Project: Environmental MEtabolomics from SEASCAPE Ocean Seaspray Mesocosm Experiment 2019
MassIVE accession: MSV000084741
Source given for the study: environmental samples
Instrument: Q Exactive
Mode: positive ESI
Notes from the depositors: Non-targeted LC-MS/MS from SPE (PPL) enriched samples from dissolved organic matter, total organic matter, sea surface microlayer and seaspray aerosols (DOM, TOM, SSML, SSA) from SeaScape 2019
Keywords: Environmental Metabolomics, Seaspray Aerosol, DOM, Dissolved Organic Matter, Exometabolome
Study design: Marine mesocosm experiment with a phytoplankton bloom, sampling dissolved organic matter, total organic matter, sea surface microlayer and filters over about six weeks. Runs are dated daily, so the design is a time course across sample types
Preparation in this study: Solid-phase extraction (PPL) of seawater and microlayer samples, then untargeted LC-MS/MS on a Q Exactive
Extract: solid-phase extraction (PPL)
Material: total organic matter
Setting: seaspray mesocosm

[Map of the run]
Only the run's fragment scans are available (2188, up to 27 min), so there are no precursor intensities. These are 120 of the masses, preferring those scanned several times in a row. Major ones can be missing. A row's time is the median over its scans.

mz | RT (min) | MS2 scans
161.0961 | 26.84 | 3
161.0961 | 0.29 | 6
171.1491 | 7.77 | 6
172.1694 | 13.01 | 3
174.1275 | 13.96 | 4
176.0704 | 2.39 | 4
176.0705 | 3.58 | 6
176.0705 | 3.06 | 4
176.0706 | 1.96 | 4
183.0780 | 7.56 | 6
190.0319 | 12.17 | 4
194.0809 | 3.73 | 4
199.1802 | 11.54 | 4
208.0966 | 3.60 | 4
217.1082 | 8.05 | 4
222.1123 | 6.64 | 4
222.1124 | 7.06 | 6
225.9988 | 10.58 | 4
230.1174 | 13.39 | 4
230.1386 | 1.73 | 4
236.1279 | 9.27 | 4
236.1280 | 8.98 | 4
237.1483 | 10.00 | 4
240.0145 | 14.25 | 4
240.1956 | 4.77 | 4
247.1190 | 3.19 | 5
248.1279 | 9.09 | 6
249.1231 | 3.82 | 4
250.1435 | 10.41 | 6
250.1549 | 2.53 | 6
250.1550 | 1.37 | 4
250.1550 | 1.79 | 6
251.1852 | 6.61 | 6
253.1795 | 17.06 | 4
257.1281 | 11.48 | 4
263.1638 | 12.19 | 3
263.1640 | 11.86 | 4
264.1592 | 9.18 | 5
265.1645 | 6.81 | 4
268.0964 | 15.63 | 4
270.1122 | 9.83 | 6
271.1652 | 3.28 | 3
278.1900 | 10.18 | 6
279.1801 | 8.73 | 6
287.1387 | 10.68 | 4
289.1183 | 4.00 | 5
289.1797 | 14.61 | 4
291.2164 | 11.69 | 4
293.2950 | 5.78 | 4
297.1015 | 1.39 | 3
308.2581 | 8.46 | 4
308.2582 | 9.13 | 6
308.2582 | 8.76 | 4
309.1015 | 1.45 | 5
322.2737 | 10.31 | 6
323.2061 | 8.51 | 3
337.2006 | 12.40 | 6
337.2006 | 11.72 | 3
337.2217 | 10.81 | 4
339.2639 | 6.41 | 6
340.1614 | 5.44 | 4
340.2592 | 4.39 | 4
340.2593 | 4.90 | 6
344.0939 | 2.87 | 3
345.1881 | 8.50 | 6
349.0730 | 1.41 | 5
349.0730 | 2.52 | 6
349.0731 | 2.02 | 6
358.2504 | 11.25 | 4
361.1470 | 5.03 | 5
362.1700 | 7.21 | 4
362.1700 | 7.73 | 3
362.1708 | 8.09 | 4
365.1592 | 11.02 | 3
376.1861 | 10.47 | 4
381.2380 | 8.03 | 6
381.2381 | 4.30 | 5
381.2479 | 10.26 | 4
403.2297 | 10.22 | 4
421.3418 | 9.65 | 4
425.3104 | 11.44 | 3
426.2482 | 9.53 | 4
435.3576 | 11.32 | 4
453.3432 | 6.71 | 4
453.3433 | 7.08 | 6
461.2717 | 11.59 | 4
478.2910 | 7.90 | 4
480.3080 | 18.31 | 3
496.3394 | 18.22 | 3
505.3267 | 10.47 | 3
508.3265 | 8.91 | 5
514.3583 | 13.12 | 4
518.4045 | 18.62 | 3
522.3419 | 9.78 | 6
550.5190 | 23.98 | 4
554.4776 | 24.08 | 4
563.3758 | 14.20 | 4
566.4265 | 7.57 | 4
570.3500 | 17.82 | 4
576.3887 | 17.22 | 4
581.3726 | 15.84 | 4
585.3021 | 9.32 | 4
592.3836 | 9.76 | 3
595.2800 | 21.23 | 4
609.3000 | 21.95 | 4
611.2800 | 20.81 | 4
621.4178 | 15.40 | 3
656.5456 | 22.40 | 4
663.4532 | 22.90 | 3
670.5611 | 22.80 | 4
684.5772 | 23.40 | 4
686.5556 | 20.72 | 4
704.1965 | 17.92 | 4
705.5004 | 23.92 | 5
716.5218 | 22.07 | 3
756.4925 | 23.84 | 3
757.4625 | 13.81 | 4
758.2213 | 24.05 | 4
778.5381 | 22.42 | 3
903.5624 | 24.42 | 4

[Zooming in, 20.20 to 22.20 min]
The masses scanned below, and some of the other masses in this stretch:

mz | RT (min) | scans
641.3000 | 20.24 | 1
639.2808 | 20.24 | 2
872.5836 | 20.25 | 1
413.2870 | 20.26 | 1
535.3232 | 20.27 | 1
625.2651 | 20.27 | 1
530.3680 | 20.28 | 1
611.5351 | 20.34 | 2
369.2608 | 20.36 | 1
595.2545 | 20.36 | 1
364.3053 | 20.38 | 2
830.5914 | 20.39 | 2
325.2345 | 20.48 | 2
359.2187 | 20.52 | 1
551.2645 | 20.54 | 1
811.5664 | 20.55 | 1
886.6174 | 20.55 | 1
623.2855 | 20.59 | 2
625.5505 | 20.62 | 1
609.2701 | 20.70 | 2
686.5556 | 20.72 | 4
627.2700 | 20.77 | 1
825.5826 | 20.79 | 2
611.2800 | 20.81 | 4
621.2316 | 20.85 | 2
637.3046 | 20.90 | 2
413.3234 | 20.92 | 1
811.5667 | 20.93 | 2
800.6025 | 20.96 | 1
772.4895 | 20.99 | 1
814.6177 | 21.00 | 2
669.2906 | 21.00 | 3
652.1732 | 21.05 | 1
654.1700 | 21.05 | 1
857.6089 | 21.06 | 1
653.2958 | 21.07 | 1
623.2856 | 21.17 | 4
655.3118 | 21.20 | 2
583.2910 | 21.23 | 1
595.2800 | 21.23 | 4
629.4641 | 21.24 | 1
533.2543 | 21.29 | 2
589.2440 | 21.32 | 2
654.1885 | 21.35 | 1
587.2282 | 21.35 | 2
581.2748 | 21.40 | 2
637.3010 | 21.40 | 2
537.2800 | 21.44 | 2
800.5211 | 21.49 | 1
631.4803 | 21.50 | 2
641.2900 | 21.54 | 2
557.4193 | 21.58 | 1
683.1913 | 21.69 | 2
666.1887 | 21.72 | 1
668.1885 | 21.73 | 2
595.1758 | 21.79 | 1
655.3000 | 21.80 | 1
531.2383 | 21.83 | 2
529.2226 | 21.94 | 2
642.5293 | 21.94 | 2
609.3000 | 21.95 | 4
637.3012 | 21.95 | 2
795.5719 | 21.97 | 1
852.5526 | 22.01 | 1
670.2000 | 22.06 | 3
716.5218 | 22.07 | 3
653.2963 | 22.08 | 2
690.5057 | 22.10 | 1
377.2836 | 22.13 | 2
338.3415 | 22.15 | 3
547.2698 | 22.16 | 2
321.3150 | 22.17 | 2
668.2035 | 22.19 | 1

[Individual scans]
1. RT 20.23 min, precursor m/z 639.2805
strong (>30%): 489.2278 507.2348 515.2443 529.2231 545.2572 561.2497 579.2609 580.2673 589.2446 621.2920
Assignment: Tentative composition C36H39N4O7+.
Annotated peaks: 589.2446: C35H33N4O5+; 579.2609: C34H35N4O5+; 561.2497: C34H33N4O4+; 515.2443: C33H31N4O2+; 507.2348: C28H33N3O6+•

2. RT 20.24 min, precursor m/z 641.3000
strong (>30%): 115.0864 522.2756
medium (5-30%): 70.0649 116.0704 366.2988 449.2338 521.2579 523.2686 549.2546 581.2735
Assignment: Small ions: 116.0704 C5H10NO2+, 115.0864 C5H11N2O+, 70.0649 C4H8N+. Possible markers: 70.0649 (proline immonium).

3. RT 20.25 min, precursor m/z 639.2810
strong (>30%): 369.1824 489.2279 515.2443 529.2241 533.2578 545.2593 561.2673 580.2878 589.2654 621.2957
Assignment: No confident match or formula.

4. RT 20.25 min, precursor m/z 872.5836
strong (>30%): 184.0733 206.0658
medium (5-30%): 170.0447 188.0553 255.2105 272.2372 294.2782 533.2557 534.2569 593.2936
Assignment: Small ions: 170.0447 C7H8NO4+.

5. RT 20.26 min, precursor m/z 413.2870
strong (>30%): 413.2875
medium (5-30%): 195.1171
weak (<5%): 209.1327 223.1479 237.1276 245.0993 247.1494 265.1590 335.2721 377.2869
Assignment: The ion is C21H42NaO6+. Another ion of the same compound would help confirm this.

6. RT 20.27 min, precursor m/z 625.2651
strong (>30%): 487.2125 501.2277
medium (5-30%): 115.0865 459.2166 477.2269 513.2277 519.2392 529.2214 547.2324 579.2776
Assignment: Ion C35H37N4O7+, likely [M+H]+ of C35H36N4O7; structure open. Class: Tetrapyrroles and derivatives.
Annotated peaks: 547.2324: C33H31N4O4+; 519.2392: C32H31N4O3+; 115.0865: C5H11N2O+

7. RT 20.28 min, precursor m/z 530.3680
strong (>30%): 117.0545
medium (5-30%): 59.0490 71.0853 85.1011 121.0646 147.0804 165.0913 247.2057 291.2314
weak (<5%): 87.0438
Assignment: [M+NH4]+ of C28H48O8; a weak lead is CCCCCCCCCc1ccc(OCCOCCOCCOCCOCCOCC(=O)OC)cc1 or something close to it.
Possible structures for C28H48O8 [M+NH4]+ (probability): 0.27 CCCCCCCCCc1ccc(OCCOCCOCCOCCOCCOCC(=O)OC)cc1; 0.09 CCCCCCC(C)(C)c1ccc(OCCOCCOCCOCCOCCOCC(=O)OC)cc1 (in silico); 0.64 not listed
Annotated peaks: 291.2314: C19H31O2+; 247.2057: C17H27O+; 165.0913: C10H13O2+; 147.0804: C10H11O+; 121.0646: C8H9O+; 117.0545: C5H9O3+; 87.0438: C4H7O2+; 85.1011: C6H13+; 71.0853: C5H11+; 59.0490: C3H7O+

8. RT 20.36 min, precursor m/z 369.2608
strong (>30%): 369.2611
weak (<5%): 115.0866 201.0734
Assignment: Tentative composition C19H38NaO5+. Another ion of the same compound would help confirm this.
Annotated peaks: 369.2611: precursor; 201.0734: C7H14NaO5+

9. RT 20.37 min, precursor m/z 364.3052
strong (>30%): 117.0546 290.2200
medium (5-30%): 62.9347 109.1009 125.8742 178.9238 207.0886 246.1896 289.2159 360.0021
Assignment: Tentative composition C19H42NO5+. This scan alone may not settle the call.

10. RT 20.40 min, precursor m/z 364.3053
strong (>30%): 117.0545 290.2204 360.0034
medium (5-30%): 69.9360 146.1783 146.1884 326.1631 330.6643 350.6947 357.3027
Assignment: Tentative composition C19H42NO5+. This scan alone may not settle the call.

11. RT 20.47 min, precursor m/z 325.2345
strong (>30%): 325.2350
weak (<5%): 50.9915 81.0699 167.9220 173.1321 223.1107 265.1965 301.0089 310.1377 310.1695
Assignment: Tentative composition C17H34NaO4+. This scan alone may not settle the call.

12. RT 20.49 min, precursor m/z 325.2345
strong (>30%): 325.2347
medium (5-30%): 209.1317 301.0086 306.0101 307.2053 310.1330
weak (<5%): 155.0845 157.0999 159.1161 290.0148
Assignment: Tentative composition C17H34NaO4+. This scan alone may not settle the call.

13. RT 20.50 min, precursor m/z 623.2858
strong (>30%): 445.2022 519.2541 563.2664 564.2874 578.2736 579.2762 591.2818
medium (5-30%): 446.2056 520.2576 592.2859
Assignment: Tentative composition C36H39N4O6+. This scan alone may not settle the call.

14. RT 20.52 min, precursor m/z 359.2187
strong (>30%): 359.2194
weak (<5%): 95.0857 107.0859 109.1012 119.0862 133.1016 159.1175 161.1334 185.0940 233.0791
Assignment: Tentative composition C20H32NaO4+.
Annotated peaks: 359.2194: precursor; 233.0791: C11H14NaO4+; 185.0940: C11H14NaO+; 159.1175: C12H15+; 133.1016: C10H13+; 119.0862: C9H11+; 109.1012: C8H13+; 107.0859: C8H11+; 95.0857: C7H11+

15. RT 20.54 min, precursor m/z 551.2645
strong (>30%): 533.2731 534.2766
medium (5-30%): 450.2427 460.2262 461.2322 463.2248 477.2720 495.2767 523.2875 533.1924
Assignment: Tentative composition C33H35N4O4+. This scan alone may not settle the call.

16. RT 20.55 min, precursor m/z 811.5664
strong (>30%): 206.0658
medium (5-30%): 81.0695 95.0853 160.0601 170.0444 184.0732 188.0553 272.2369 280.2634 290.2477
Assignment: Small ions: 170.0444 C7H8NO4+, 160.0601 C6H10NO4+, 95.0853 C7H11+, 81.0695 C6H9+.

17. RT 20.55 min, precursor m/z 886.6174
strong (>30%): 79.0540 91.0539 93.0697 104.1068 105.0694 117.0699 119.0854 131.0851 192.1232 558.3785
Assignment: Tentative composition C55H84NO8+.
Annotated peaks: 558.3785: C33H52NO6+; 192.1232: C8H18NO4+; 131.0851: C10H11+; 119.0854: C9H11+; 117.0699: C9H9+; 105.0694: C8H9+; 104.1068: C5H14NO+; 93.0697: C7H9+; 91.0539: C7H7+; 79.0540: C6H7+

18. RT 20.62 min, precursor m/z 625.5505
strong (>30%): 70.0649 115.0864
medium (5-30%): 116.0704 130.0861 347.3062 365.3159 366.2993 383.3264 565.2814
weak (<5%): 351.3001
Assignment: Ion C37H73N2O5+, likely [M+H]+ of C37H72N2O5; structure open. Class: Carboxylic acids and derivatives.
Possible structures for C37H72N2O5 [M+H]+ (probability): 0.14 Ornithine-containing lipid, CC(C)CCCCCCCCCCCC(=O)OC(CCCCCCCCCCCC(C)C)CC(=O)NC(CCCN)C(=O)O; 0.04 CCCCCCCCCCCCCCCC(=O)OC(CCCCCCCC)CCCCCCC(=O)NC(CCCN)C(=O)O; 0.82 not listed
Annotated peaks: 383.3264: C22H43N2O3+; 366.2993: C22H40NO3+; 365.3159: C22H41N2O2+; 351.3001: C21H39N2O2+; 130.0861: C6H12NO2+; 116.0704: C5H10NO2+; 115.0864: C5H11N2O+; 70.0649: C4H8N+

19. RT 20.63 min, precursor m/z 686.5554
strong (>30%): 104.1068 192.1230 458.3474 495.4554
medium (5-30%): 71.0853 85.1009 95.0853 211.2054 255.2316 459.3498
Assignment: The ion is C39H76NO8+.
Annotated peaks: 458.3474: C25H48NO6+; 255.2316: C16H31O2+; 211.2054: C14H27O+; 192.1230: C8H18NO4+; 104.1068: C5H14NO+; 95.0853: C7H11+; 85.1009: C6H13+; 71.0853: C5H11+

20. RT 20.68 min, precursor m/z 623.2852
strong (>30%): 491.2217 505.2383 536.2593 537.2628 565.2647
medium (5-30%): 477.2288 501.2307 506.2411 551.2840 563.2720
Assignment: Tentative composition C36H39N4O6+. This scan alone may not settle the call.

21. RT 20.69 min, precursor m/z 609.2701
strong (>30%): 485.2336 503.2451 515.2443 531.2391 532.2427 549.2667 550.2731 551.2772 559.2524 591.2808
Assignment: Ion C35H37N4O6+, likely [M+H]+ of C35H36N4O6; structure open. Class: Tetrapyrroles and derivatives. This scan alone may not settle the call.
Annotated peaks: 532.2427: C30H34N3O6+; 531.2391: C33H31N4O3+; 515.2443: C33H31N4O2+; 485.2336: C32H29N4O+

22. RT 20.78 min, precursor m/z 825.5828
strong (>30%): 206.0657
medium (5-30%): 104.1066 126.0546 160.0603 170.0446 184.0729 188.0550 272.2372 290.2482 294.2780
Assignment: Small ions: 170.0446 C7H8NO4+, 160.0603 C6H10NO4+, 126.0546 C6H8NO2+, 104.1066 C5H14NO+. Possible markers: 104.1066 (choline).

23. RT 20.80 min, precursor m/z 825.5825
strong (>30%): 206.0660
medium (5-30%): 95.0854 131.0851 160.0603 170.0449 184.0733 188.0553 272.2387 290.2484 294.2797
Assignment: Small ions: 170.0449 C7H8NO4+, 160.0603 C6H10NO4+, 131.0851 C10H11+, 95.0854 C7H11+.

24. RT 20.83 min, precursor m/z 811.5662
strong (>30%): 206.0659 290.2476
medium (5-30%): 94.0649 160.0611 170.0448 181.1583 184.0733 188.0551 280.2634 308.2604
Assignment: Small ions: 170.0448 C7H8NO4+, 94.0649 C6H8N+.

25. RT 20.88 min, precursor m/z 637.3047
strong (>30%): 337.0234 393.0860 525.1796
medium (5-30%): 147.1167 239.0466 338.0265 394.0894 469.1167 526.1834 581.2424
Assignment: Tentative composition C33H51O8P2+.
Possible structures for C33H50O8P2 [M+H]+ (probability): 0.47 CC(C)(C)c1ccc(OP2(=O)OCC3(CO2)COP(=O)(Oc2ccc(C(C)(C)C)cc2C(C)(C)C)OC3)c(C(C)(C)C)c1; 0.53 not listed
Annotated peaks: 581.2424: C29H43O8P2+; 525.1796: C25H35O8P2+; 469.1167: C21H27O8P2+; 393.0860: C15H23O8P2+; 337.0234: C11H15O8P2+; 239.0466: C11H12O4P+; 147.1167: C11H15+

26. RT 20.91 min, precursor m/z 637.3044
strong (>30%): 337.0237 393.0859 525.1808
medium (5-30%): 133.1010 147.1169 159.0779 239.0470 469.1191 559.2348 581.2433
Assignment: Tentatively CC(C)(C)c1ccc(OP2(=O)OCC3(CO2)COP(=O)(Oc2ccc(C(C)(C)C)cc2C(C)(C)C)OC3)c(C(C)(C)C)c1 (C33H50O8P2, [M+H]+).
Possible structures for C33H50O8P2 [M+H]+ (probability): 0.61 CC(C)(C)c1ccc(OP2(=O)OCC3(CO2)COP(=O)(Oc2ccc(C(C)(C)C)cc2C(C)(C)C)OC3)c(C(C)(C)C)c1; 0.39 not listed
Annotated peaks: 581.2433: C29H43O8P2+; 525.1808: C25H35O8P2+; 393.0859: C15H23O8P2+; 337.0237: C11H15O8P2+; 239.0470: C11H12O4P+; 147.1169: C11H15+; 133.1010: C10H13+

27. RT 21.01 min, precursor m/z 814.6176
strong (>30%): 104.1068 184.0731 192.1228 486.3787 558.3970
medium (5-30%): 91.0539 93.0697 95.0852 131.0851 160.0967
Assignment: Small ions: 160.0967 C7H14NO3+, 131.0851 C10H11+, 104.1068 C5H14NO+, 95.0852 C7H11+, 93.0697 C7H9+, 91.0539 C7H7+. Possible markers: 104.1068 (choline), 91.0539 (benzyl or tropylium).

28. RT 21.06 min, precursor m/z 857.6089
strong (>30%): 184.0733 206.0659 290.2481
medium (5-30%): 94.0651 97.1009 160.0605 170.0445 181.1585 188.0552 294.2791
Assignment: Small ions: 170.0445 C7H8NO4+, 160.0605 C6H10NO4+, 97.1009 C7H13+, 94.0651 C6H8N+.

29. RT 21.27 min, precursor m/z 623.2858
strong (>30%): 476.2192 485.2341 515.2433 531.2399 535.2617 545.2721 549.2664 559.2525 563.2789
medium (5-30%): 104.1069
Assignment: Tentative composition C36H39N4O6+. Class: Tetrapyrroles and derivatives.
Annotated peaks: 563.2789: C35H37N3O4+•; 485.2341: C32H29N4O+; 104.1069: C5H14NO+

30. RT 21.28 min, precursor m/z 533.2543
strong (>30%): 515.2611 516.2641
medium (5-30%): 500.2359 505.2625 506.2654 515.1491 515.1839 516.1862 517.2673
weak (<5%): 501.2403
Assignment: Tentative composition C33H33N4O3+. This scan alone may not settle the call. Some main peaks are unassigned, so the spectrum may be mixed.

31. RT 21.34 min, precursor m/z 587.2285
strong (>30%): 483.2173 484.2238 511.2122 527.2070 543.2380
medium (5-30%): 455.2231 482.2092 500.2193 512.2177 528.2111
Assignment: Tentative composition C35H31N4O5+. This scan alone may not settle the call.
Possible structures for C35H30N4O5 [M+H]+ (probability): 0.27 C=CC1=C(C)c2cc3[nH]c(c(C=CC(=O)O)c3C)c3c4nc(cc5[nH]c(cc1n2)c(C)c5C=C)C(C)=C4C(=O)C3C(=O)OC; 0.73 not listed
Annotated peaks: 543.2380: C34H31N4O3+; 527.2070: C33H27N4O3+; 511.2122: C33H27N4O2+; 500.2193: C32H28N4O2+•; 455.2231: C31H27N4+

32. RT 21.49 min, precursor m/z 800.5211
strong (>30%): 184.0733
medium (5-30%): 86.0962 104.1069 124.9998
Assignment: Ion C46H75NO8P+, likely [M+H]+ of C46H74NO8P; structure open. Class: Glycerophospholipids.
Annotated peaks: 184.0733: C5H15NO4P+; 124.9998: C2H6O4P+; 104.1069: C5H14NO+; 86.0962: C5H12N+

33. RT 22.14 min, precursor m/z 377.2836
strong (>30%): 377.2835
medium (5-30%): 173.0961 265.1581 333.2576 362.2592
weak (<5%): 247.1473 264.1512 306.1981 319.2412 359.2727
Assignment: The ion is C27H37O+.
Annotated peaks: 377.2835: precursor; 362.2592: C26H34O+•; 359.2727: C27H35+; 333.2576: C25H33+; 319.2412: C24H31+; 306.1981: C22H26O+•; 265.1581: C19H21O+; 264.1512: C19H20O+•; 247.1473: C19H19+; 173.0961: C12H13O+

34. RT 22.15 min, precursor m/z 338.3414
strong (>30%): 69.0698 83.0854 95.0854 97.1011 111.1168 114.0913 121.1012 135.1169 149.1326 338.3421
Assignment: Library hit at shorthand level: FA 22:1 amide | C22H43NO | [M+H]+. Compound class: fatty acid amide.
Annotated peaks: 338.3421: precursor; 149.1326: C11H17+; 135.1169: C10H15+; 121.1012: C9H13+; 114.0913: C6H12NO+; 111.1168: C8H15+; 97.1011: C7H13+; 95.0854: C7H11+; 83.0854: C6H11+; 69.0698: C5H9+

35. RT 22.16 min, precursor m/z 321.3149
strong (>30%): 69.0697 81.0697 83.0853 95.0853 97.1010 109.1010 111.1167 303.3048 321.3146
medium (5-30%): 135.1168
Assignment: Elutes with scan 34, and the two masses fit one molecule, C22H43NO, as [M+H]+ there and [M+H-NH3]+ here. So this ion is probably C22H41O+.
Annotated peaks: 321.3146: precursor; 303.3048: C22H39+; 135.1168: C10H15+; 111.1167: C8H15+; 109.1010: C8H13+; 97.1010: C7H13+; 95.0853: C7H11+; 83.0853: C6H11+; 81.0697: C6H9+; 69.0697: C5H9+

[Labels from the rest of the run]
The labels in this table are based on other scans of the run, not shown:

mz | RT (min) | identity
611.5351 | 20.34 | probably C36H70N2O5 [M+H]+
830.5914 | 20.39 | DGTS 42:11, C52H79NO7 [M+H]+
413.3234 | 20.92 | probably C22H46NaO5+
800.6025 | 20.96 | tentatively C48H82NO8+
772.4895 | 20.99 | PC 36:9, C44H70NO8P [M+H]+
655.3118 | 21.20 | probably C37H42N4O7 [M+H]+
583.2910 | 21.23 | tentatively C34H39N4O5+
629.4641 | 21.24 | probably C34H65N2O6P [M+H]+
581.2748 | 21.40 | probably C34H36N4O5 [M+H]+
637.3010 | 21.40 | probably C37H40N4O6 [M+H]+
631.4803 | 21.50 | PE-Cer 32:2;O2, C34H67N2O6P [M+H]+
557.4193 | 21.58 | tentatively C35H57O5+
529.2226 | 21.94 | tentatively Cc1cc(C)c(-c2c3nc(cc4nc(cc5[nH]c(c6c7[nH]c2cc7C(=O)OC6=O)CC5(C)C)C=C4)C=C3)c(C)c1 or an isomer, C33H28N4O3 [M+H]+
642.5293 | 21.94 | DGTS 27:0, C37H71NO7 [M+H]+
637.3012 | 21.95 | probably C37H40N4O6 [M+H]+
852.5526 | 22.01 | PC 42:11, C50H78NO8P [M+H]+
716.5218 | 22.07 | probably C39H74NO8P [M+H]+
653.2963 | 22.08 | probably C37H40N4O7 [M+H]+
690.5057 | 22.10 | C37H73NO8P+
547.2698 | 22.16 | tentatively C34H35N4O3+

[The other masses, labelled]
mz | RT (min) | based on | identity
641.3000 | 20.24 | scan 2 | no label
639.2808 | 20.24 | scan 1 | tentatively C36H39N4O7+
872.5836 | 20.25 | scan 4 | no label
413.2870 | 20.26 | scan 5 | probably C21H42NaO6+
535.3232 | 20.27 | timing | probably [M+Na]+ of the molecule that gives 530.3680 (tentatively CCCCCCCCCc1ccc(OCCOCCOCCOCCOCCOCC(=O)OC)cc1 or an isomer), usually a lab contaminant
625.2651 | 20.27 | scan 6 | probably C35H36N4O7 [M+H]+
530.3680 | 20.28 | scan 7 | tentatively CCCCCCCCCc1ccc(OCCOCCOCCOCCOCCOCC(=O)OC)cc1 or an isomer, C28H48O8 [M+NH4]+, usually a lab contaminant
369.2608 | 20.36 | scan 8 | tentatively C19H38NaO5+
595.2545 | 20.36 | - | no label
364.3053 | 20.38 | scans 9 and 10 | tentatively C19H42NO5+
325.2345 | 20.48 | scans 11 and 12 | tentatively C17H34NaO4+
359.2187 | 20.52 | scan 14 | tentatively C20H32NaO4+
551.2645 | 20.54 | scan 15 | tentatively C33H35N4O4+
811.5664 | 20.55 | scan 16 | no label
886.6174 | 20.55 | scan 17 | tentatively C55H84NO8+
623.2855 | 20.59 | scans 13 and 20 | tentatively C36H39N4O6+
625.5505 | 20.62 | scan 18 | probably C37H72N2O5 [M+H]+
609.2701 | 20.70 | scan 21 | probably C35H36N4O6 [M+H]+
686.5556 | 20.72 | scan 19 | C39H76NO8+
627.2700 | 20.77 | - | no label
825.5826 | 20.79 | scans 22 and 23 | no label
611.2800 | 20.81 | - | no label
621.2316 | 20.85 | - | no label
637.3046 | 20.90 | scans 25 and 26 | tentatively CC(C)(C)c1ccc(OP2(=O)OCC3(CO2)COP(=O)(Oc2ccc(C(C)(C)C)cc2C(C)(C)C)OC3)c(C(C)(C)C)c1, C33H50O8P2 [M+H]+, usually a lab contaminant
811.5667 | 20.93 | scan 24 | no label
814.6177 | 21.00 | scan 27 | no label
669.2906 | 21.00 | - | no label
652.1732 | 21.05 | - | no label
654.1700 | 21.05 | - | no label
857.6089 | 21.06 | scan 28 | no label
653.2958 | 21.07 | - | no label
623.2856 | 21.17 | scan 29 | tentatively C36H39N4O6+
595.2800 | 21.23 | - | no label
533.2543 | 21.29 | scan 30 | tentatively C33H33N4O3+ (the spectrum may be mixed)
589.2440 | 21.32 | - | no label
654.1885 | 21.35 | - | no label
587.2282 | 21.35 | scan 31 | tentatively C35H31N4O5+
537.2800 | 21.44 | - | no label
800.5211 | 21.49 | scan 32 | probably C46H74NO8P [M+H]+
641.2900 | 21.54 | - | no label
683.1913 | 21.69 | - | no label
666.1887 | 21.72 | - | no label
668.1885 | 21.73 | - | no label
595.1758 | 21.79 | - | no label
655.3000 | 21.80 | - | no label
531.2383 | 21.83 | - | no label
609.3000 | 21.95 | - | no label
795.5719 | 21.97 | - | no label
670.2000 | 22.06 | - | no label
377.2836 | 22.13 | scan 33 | C27H37O+
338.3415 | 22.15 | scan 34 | putatively FA 22:1 amide, C22H43NO [M+H]+, usually a lab contaminant
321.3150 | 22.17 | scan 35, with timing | probably [M+H-NH3]+ of the molecule that gives 338.3415 (putatively FA 22:1 amide), usually a lab contaminant
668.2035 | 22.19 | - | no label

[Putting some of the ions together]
- At 20.28 min, 2 masses probably come from one molecule, tentatively CCCCCCCCCc1ccc(OCCOCCOCCOCCOCCOCC(=O)OC)cc1 or an isomer (C28H48O8), usually a lab contaminant: 530.3680 [M+NH4]+ and 535.3232 [M+Na]+.
- At 22.15 min, 2 masses probably come from one molecule, putatively FA 22:1 amide (C22H43NO), usually a lab contaminant: 338.3415 [M+H]+ and 321.3150 [M+H-NH3]+.